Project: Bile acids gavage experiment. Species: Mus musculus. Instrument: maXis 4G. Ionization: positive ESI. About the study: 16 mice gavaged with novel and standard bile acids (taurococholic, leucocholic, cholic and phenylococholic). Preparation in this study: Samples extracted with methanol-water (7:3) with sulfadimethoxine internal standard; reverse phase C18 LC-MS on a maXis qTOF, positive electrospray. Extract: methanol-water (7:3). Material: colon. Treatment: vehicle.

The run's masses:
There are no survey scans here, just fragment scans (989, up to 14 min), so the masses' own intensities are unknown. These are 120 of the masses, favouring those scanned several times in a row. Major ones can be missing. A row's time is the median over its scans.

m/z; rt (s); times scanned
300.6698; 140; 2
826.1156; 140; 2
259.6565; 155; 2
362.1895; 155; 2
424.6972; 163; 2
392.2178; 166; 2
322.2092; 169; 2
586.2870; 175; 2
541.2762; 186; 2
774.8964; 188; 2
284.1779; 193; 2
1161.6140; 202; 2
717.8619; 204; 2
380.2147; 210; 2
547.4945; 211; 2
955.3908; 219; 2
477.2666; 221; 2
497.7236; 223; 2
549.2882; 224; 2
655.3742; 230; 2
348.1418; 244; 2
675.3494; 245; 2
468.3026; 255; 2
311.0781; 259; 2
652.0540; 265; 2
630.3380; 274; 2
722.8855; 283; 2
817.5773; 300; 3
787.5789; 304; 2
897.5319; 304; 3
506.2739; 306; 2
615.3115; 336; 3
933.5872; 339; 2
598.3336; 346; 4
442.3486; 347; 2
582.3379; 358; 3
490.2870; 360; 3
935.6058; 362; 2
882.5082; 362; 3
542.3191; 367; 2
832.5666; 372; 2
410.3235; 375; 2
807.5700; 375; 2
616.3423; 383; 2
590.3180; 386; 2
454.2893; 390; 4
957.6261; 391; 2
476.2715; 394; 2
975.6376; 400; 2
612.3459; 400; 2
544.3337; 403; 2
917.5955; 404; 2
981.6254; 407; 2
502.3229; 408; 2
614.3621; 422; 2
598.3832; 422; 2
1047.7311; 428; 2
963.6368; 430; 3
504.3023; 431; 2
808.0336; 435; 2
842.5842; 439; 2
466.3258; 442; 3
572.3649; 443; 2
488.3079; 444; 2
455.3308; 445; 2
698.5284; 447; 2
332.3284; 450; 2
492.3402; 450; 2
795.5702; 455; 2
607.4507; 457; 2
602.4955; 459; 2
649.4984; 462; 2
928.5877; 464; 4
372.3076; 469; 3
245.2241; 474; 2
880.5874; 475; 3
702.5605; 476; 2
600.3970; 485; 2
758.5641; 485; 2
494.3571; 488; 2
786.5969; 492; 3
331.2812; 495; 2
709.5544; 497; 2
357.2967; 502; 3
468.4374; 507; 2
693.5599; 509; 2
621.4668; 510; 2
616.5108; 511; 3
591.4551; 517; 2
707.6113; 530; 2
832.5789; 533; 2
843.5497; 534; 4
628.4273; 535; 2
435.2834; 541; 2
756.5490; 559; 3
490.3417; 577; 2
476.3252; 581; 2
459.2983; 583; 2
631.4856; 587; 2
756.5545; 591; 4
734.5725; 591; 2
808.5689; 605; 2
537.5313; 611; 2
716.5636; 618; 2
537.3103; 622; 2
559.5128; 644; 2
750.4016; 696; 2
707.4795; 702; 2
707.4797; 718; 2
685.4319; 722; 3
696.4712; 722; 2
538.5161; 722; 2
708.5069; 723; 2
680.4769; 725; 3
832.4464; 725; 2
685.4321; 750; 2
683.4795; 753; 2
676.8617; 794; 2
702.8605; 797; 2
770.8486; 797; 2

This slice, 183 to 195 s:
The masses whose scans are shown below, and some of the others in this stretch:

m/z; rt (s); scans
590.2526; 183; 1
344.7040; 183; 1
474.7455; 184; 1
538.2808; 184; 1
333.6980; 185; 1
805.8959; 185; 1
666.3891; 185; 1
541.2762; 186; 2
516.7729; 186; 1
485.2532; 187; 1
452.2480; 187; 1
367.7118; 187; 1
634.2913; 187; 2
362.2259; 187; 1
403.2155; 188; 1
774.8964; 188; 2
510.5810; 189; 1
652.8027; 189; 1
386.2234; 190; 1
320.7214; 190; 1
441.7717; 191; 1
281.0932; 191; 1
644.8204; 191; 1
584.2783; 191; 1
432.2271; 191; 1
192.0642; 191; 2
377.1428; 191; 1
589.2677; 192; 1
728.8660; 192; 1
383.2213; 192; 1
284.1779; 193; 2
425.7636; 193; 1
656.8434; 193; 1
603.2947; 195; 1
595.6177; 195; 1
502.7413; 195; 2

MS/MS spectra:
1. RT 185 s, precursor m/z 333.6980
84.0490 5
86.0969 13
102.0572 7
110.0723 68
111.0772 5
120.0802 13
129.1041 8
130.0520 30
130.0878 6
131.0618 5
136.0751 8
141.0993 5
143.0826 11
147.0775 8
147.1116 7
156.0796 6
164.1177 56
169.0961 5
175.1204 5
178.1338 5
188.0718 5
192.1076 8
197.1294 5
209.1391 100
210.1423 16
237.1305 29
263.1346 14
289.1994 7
Small ions: 120.0802 C8H10N+, 86.0969 C5H12N+.

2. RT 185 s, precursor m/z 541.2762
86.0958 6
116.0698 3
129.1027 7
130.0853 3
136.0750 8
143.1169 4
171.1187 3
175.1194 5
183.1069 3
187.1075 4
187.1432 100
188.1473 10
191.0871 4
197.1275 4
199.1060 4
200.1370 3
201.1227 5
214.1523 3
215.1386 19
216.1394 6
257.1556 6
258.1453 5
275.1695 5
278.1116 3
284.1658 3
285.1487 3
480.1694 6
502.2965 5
Small ions: 129.1027 C6H13N2O+, 86.0958 C5H12N+.

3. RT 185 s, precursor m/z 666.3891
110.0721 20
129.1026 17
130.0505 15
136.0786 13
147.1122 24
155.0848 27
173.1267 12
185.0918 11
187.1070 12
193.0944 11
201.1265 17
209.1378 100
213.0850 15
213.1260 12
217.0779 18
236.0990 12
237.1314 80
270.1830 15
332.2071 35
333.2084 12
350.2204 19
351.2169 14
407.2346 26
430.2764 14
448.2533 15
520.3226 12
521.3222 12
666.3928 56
Ion C30H52N9O8+, likely [M+H]+ of C30H51N9O8; structure open. This scan alone may not settle the call. Estimated probability 0.88.
Assigned peaks:
- 110.0721 C5H8N3+
- 129.1026 C6H13N2O+
- 130.0505 C5H8NO3+
- 147.1122 C6H15N2O2+
- 155.0848 C12H11+
- 185.0918 C8H13N2O3+
- 187.1070 C8H15N2O3+
- 201.1265 C14H17O+
- 209.1378 C9H21O5+
- 213.1260 C13H15N3+•
- 236.0990 C6H14N5O5+
- 237.1314 C6H17N6O4+
- 407.2346 C14H31N8O6+
- 666.3928 precursor

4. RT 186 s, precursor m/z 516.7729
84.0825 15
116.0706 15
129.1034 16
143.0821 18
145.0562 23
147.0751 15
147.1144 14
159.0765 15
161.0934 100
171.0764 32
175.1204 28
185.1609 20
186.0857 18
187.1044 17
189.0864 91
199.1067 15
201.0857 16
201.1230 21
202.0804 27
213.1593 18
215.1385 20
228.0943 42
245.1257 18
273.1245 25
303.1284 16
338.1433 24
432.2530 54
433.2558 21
Small ions: 171.0764 C7H11N2O3+, 159.0765 C6H11N2O3+, 116.0706 C5H10NO2+.

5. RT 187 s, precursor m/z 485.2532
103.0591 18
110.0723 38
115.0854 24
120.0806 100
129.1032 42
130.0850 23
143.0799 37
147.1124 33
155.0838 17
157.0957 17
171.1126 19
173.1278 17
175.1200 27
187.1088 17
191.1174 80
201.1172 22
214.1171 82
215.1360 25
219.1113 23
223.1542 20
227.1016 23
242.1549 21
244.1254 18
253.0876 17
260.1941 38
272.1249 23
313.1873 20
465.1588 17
Small ions: 147.1124 C6H15N2O2+, 129.1032 C6H13N2O+, 120.0806 C8H10N+. Possible markers: 120.0806 (phenylalanine immonium).

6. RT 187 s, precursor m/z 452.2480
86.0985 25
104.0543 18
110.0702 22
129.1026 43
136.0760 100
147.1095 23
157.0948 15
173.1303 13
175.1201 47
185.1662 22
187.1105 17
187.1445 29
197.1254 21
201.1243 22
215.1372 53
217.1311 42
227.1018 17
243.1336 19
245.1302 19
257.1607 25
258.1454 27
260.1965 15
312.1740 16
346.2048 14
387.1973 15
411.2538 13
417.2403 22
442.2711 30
Small ions: 136.0760 C8H10NO+, 129.1026 C6H13N2O+. Possible markers: 136.0760 (tyrosine immonium).

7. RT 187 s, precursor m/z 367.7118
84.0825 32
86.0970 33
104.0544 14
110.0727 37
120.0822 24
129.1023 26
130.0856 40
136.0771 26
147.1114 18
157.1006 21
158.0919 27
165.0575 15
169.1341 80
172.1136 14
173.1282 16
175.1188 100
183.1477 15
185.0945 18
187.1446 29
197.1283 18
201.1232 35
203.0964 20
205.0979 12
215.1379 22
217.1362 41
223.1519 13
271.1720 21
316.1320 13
Small ions: 158.0919 C6H12N3O2+, 157.1006 C12H13+, 86.0970 C5H12N+. Possible markers: 86.0970 (leucine or isoleucine immonium).

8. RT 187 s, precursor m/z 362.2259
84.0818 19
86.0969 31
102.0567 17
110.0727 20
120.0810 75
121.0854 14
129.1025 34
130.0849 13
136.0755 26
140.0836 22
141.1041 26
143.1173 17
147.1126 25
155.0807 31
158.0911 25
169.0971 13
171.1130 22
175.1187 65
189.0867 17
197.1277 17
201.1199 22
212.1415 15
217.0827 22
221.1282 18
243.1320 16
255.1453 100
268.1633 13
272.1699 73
Small ions: 147.1126 C6H15N2O2+, 129.1025 C6H13N2O+, 120.0810 C8H10N+, 86.0969 C5H12N+. Possible markers: 120.0810 (phenylalanine immonium), 86.0969 (leucine or isoleucine immonium).

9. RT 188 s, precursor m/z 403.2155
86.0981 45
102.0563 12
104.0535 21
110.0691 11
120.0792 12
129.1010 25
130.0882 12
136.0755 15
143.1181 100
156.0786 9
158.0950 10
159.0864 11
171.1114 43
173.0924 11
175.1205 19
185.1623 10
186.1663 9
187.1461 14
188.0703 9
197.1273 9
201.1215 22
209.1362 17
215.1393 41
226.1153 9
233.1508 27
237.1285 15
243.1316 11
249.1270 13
Tentative composition C17H31N4O7+.

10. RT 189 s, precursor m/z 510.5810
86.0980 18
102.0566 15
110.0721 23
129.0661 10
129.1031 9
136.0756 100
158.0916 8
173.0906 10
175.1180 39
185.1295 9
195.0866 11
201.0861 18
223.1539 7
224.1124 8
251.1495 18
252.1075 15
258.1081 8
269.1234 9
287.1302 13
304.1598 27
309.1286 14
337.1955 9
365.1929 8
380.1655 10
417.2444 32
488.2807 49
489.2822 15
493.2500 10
Small ions: 158.0916 C6H12N3O2+, 129.1031 C6H13N2O+, 129.0661 C5H9N2O2+.

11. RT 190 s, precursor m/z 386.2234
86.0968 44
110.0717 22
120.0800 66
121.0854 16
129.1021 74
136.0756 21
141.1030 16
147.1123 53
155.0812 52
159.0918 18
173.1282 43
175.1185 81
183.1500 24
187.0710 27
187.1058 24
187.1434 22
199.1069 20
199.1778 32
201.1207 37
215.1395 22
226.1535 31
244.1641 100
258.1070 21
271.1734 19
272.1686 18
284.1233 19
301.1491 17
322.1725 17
Small ions: 159.0918 C10H11N2+, 147.1123 C6H15N2O2+, 141.1030 C7H13N2O+, 120.0800 C8H10N+, 86.0968 C5H12N+. Possible markers: 159.0918 (tryptophan immonium), 120.0800 (phenylalanine immonium), 86.0968 (leucine or isoleucine immonium).

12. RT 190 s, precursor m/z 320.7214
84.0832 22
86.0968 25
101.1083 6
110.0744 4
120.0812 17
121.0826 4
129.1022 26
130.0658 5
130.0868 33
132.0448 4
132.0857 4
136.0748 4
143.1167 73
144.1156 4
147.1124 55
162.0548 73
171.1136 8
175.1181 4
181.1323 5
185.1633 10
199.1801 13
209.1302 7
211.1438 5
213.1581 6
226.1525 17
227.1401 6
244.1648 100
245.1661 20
Small ions: 120.0812 C8H10N+, 86.0968 C5H12N+. Possible markers: 120.0812 (phenylalanine immonium), 86.0968 (leucine or isoleucine immonium).

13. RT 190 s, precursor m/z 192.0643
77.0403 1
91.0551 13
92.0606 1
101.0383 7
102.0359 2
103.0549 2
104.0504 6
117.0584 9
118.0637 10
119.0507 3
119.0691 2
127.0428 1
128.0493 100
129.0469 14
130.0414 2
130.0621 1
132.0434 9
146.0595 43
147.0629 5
[M+H]+, C10H9NO3, O=C(O)CC1C(=O)Nc2ccccc21, (2-oxo-2,3-dihydro-1H-indol-3-yl)acetic acid [level 2] The isomer 2-oxo-1,2,3,4-tetrahydroquinoline-4-carboxylic acid (O=C1CC(C(=O)O)c2ccccc2N1) fits about as well. Compound class: Indoles and derivatives.
Assigned peaks:
- 91.0551 C7H7+
- 101.0383 C8H5+ loss of C2H5NO3
- 103.0549 C8H7+ loss of C2H3NO3
- 104.0504 C7H6N+ loss of C3H4O3
- 128.0493 C9H6N+ loss of CH2O2 + H2O
- 146.0595 C9H8NO+ loss of CH2O2

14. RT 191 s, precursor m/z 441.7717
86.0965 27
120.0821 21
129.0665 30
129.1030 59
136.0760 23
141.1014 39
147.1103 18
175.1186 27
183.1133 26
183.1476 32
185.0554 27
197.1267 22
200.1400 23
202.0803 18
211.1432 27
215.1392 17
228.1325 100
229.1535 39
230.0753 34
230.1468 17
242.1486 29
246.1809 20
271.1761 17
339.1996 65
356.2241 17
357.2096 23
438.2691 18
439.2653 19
Small ions: 136.0760 C8H10NO+, 129.1030 C6H13N2O+, 86.0965 C5H12N+. Possible markers: 136.0760 (tyrosine immonium), 86.0965 (leucine or isoleucine immonium).

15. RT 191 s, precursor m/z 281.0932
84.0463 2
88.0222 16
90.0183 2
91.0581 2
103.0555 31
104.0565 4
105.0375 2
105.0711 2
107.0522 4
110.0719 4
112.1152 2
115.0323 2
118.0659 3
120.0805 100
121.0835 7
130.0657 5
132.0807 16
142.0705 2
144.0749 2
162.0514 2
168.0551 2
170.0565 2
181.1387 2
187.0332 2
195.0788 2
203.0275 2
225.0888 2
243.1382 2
[M+H]+ of C13H16N2O3S; a weak lead is 3-phenyl-2-(1,3-thiazolidine-4-carbonylamino)propanoic acid, O=C(O)C(Cc1ccccc1)NC(=O)C1CSCN1 or something close to it. Estimated probability 0.65. Likely class: Carboxylic acids and derivatives. This scan alone may not settle the call.
Assigned peaks:
- 88.0222 C3H6NS+
- 120.0805 C8H10N+
- 130.0657 C9H8N+
- 132.0807 C9H10N+

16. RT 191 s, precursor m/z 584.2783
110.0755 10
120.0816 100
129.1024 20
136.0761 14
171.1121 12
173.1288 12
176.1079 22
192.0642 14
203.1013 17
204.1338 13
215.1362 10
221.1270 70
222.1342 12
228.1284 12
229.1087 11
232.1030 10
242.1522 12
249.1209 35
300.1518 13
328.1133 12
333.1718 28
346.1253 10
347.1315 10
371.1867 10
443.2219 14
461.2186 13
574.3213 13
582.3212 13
Small ions: 136.0761 C8H10NO+, 129.1024 C6H13N2O+, 120.0816 C8H10N+. Possible markers: 120.0816 (phenylalanine immonium).

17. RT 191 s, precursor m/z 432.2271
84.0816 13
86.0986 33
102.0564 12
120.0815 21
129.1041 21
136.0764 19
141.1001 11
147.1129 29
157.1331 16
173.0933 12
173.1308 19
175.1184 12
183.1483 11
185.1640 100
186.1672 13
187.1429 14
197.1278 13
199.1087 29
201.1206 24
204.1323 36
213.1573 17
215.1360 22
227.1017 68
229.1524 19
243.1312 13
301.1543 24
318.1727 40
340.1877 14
Losses from the precursor: C8H13NO5 to 229.1524. Small ions: 147.1129 C6H15N2O2+, 136.0764 C8H10NO+, 120.0815 C8H10N+, 84.0816 C5H10N+. Possible markers: 136.0764 (tyrosine immonium), 120.0815 (phenylalanine immonium).

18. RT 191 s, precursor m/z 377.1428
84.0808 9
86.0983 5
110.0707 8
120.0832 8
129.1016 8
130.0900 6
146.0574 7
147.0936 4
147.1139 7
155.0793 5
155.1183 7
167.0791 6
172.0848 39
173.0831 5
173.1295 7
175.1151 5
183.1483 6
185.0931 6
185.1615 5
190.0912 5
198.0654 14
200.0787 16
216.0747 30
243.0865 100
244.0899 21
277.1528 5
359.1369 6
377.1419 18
Likely Riboflavin, Cc1cc2nc3c(=O)[nH]c(=O)nc-3n(CC(O)C(O)C(O)CO)c2cc1C (C17H20N4O6, [M+H]+). Estimated probability 0.86. Likely class: Pteridines and derivatives.
Structure candidates for C17H20N4O6 [M+H]+, most likely first:
- Riboflavin, Cc1cc2nc3c(=O)[nH]c(=O)nc-3n(CC(O)C(O)C(O)CO)c2cc1C, p=0.86
- not listed, p=0.14
Assigned peaks:
- 84.0808 C5H10N+
- 110.0707 C5H8N3+
- 129.1016 C6H13N2O+
- 155.1183 C8H15N2O+
- 173.0831 C9H9N4+
- 185.0931 C8H13N2O3+
- 198.0654 C11H8N3O+
- 200.0787 C8H12N2O4+•
- 216.0747 C8H12N2O5+•
- 359.1369 C17H19N4O5+ loss of H2O
- 377.1419 precursor

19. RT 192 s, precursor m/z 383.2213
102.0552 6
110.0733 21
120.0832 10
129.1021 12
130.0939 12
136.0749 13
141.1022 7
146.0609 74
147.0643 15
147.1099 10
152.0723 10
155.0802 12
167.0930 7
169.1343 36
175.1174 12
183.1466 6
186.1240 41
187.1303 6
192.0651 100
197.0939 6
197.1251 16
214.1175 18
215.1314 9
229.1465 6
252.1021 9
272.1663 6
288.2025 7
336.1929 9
Small ions: 169.1343 C9H17N2O+, 102.0552 C4H8NO2+.

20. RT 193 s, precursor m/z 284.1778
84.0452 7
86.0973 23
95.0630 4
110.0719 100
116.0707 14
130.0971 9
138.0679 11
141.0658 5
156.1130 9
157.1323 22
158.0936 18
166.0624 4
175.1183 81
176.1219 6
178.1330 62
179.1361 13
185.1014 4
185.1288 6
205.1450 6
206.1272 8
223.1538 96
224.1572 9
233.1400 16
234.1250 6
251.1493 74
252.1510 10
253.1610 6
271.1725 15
Small ions: 156.1130 C7H14N3O+, 130.0971 C5H12N3O+, 86.0973 C5H12N+, 84.0452 C4H6NO+. Possible markers: 86.0973 (leucine or isoleucine immonium).

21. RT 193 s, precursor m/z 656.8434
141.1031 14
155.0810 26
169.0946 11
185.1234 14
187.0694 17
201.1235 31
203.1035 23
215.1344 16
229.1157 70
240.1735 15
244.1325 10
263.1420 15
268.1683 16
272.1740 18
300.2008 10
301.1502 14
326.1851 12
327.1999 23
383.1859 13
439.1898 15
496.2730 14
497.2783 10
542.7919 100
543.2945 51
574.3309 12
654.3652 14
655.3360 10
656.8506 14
Small ions: 141.1031 C7H13N2O+.

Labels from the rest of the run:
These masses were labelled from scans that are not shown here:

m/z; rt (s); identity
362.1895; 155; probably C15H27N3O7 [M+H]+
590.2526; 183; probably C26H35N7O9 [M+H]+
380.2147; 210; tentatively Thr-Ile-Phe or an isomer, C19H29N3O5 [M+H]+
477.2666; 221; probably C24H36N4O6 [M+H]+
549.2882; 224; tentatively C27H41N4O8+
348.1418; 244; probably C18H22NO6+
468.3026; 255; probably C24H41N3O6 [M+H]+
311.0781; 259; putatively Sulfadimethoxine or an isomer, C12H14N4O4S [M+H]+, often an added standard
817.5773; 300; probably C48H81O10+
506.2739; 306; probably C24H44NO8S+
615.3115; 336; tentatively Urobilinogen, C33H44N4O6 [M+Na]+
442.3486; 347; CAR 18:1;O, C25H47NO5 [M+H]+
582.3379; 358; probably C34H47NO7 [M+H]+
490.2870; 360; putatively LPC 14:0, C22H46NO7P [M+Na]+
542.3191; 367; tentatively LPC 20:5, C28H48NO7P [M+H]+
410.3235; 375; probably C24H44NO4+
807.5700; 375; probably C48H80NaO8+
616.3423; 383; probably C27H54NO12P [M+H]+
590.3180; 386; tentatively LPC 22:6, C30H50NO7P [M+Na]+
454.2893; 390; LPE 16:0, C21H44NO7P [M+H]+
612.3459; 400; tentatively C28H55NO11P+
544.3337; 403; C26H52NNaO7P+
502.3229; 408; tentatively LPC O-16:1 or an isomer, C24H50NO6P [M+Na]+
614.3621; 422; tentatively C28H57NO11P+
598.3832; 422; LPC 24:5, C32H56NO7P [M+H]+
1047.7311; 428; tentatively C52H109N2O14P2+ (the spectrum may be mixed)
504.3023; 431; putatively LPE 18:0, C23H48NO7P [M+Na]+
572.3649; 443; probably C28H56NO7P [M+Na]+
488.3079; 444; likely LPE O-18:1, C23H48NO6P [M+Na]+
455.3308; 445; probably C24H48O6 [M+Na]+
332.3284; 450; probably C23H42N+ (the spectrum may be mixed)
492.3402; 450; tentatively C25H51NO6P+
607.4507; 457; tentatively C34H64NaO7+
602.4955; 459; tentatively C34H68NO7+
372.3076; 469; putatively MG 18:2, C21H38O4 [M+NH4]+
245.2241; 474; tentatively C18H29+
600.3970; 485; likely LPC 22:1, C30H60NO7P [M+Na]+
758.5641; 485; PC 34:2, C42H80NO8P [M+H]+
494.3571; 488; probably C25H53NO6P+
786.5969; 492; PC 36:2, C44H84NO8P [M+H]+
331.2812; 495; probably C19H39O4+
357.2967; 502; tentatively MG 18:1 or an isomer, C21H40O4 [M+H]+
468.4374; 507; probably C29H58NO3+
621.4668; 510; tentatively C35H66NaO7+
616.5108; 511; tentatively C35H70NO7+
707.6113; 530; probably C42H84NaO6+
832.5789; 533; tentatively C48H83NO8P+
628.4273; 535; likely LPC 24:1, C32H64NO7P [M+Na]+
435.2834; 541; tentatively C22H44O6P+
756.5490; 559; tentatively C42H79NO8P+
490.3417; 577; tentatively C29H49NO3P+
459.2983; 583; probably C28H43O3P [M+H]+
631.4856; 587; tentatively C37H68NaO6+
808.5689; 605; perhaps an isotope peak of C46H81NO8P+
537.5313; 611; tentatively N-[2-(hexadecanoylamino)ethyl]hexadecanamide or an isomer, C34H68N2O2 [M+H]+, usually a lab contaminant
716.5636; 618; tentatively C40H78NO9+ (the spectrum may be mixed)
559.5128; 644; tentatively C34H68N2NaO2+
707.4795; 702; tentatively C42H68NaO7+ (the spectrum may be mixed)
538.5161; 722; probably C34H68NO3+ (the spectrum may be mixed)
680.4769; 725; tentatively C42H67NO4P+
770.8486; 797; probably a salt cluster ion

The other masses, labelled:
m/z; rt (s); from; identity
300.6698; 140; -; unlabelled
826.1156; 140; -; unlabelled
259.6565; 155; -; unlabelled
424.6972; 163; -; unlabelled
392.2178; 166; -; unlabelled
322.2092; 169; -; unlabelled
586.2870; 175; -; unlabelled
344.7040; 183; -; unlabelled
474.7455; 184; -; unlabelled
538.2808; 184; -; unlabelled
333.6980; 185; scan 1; unlabelled
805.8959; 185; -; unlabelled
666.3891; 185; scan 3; probably C30H51N9O8 [M+H]+
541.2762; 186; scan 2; unlabelled
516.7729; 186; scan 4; unlabelled
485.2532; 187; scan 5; unlabelled
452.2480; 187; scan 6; unlabelled
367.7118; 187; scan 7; unlabelled
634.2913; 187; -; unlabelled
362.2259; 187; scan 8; unlabelled
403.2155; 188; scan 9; tentatively C17H31N4O7+
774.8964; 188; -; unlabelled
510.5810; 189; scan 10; unlabelled
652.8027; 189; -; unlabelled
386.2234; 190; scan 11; unlabelled
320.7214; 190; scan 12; unlabelled
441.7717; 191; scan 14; unlabelled
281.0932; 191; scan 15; tentatively 3-phenyl-2-(1,3-thiazolidine-4-carbonylamino)propanoic acid or an isomer, C13H16N2O3S [M+H]+
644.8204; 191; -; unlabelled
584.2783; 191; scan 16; unlabelled
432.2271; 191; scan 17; unlabelled
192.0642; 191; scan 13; putatively (2-oxo-2,3-dihydro-1H-indol-3-yl)acetic acid or an isomer, C10H9NO3 [M+H]+
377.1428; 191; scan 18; likely Riboflavin, C17H20N4O6 [M+H]+
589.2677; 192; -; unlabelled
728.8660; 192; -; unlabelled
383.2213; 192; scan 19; unlabelled
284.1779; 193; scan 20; unlabelled
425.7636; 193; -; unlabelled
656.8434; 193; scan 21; unlabelled
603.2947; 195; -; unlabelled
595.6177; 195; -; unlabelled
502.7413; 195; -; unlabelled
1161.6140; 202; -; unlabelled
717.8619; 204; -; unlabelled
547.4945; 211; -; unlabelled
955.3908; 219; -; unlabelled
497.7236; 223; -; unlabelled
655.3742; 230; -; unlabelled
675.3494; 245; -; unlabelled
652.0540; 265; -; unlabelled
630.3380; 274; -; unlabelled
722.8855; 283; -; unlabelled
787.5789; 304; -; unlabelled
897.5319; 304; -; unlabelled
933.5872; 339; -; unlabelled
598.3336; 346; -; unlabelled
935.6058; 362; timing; probably [2M+H]+ of the molecule that gives 490.2870 (putatively LPC 14:0)
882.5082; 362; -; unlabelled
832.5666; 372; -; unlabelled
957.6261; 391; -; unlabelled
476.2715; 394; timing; probably [M+Na]+ of the molecule that gives 454.2893 (LPE 16:0)
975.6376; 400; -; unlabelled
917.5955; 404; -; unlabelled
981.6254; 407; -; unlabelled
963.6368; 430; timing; probably [2M+H]+ of the molecule that gives 504.3023 (putatively LPE 18:0)
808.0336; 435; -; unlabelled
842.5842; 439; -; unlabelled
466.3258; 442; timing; probably [M+H]+ of the molecule that gives 488.3079 (likely LPE O-18:1)
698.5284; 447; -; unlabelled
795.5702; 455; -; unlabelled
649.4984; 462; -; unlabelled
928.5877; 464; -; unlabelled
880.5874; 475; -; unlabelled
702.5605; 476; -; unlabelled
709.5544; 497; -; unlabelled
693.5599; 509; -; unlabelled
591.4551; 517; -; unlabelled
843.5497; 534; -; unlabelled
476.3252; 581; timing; probably [M+NH4]+ of the molecule that gives 459.2983 (C28H43O3P)
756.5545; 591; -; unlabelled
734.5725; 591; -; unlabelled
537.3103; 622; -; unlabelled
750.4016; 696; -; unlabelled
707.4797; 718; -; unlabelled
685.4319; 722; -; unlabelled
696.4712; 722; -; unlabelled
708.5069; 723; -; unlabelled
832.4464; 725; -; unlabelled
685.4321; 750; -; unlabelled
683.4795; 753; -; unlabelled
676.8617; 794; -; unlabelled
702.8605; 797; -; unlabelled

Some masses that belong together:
- At 360 s, 2 masses probably come from one molecule, putatively LPC 14:0 (C22H46NO7P): 490.2870 [M+Na]+ and 935.6058 [2M+H]+.
- At 390 s, 2 masses probably come from one molecule, LPE 16:0 (C21H44NO7P): 454.2893 [M+H]+ and 476.2715 [M+Na]+.
- At 431 s, 2 masses probably come from one molecule, putatively LPE 18:0 (C23H48NO7P): 504.3023 [M+Na]+ and 963.6368 [2M+H]+.
- At 444 s, 2 masses probably come from one molecule, likely LPE O-18:1 (C23H48NO6P): 488.3079 [M+Na]+ and 466.3258 [M+H]+.
- At 583 s, 2 masses probably come from one molecule, C28H43O3P: 459.2983 [M+H]+ and 476.3252 [M+NH4]+.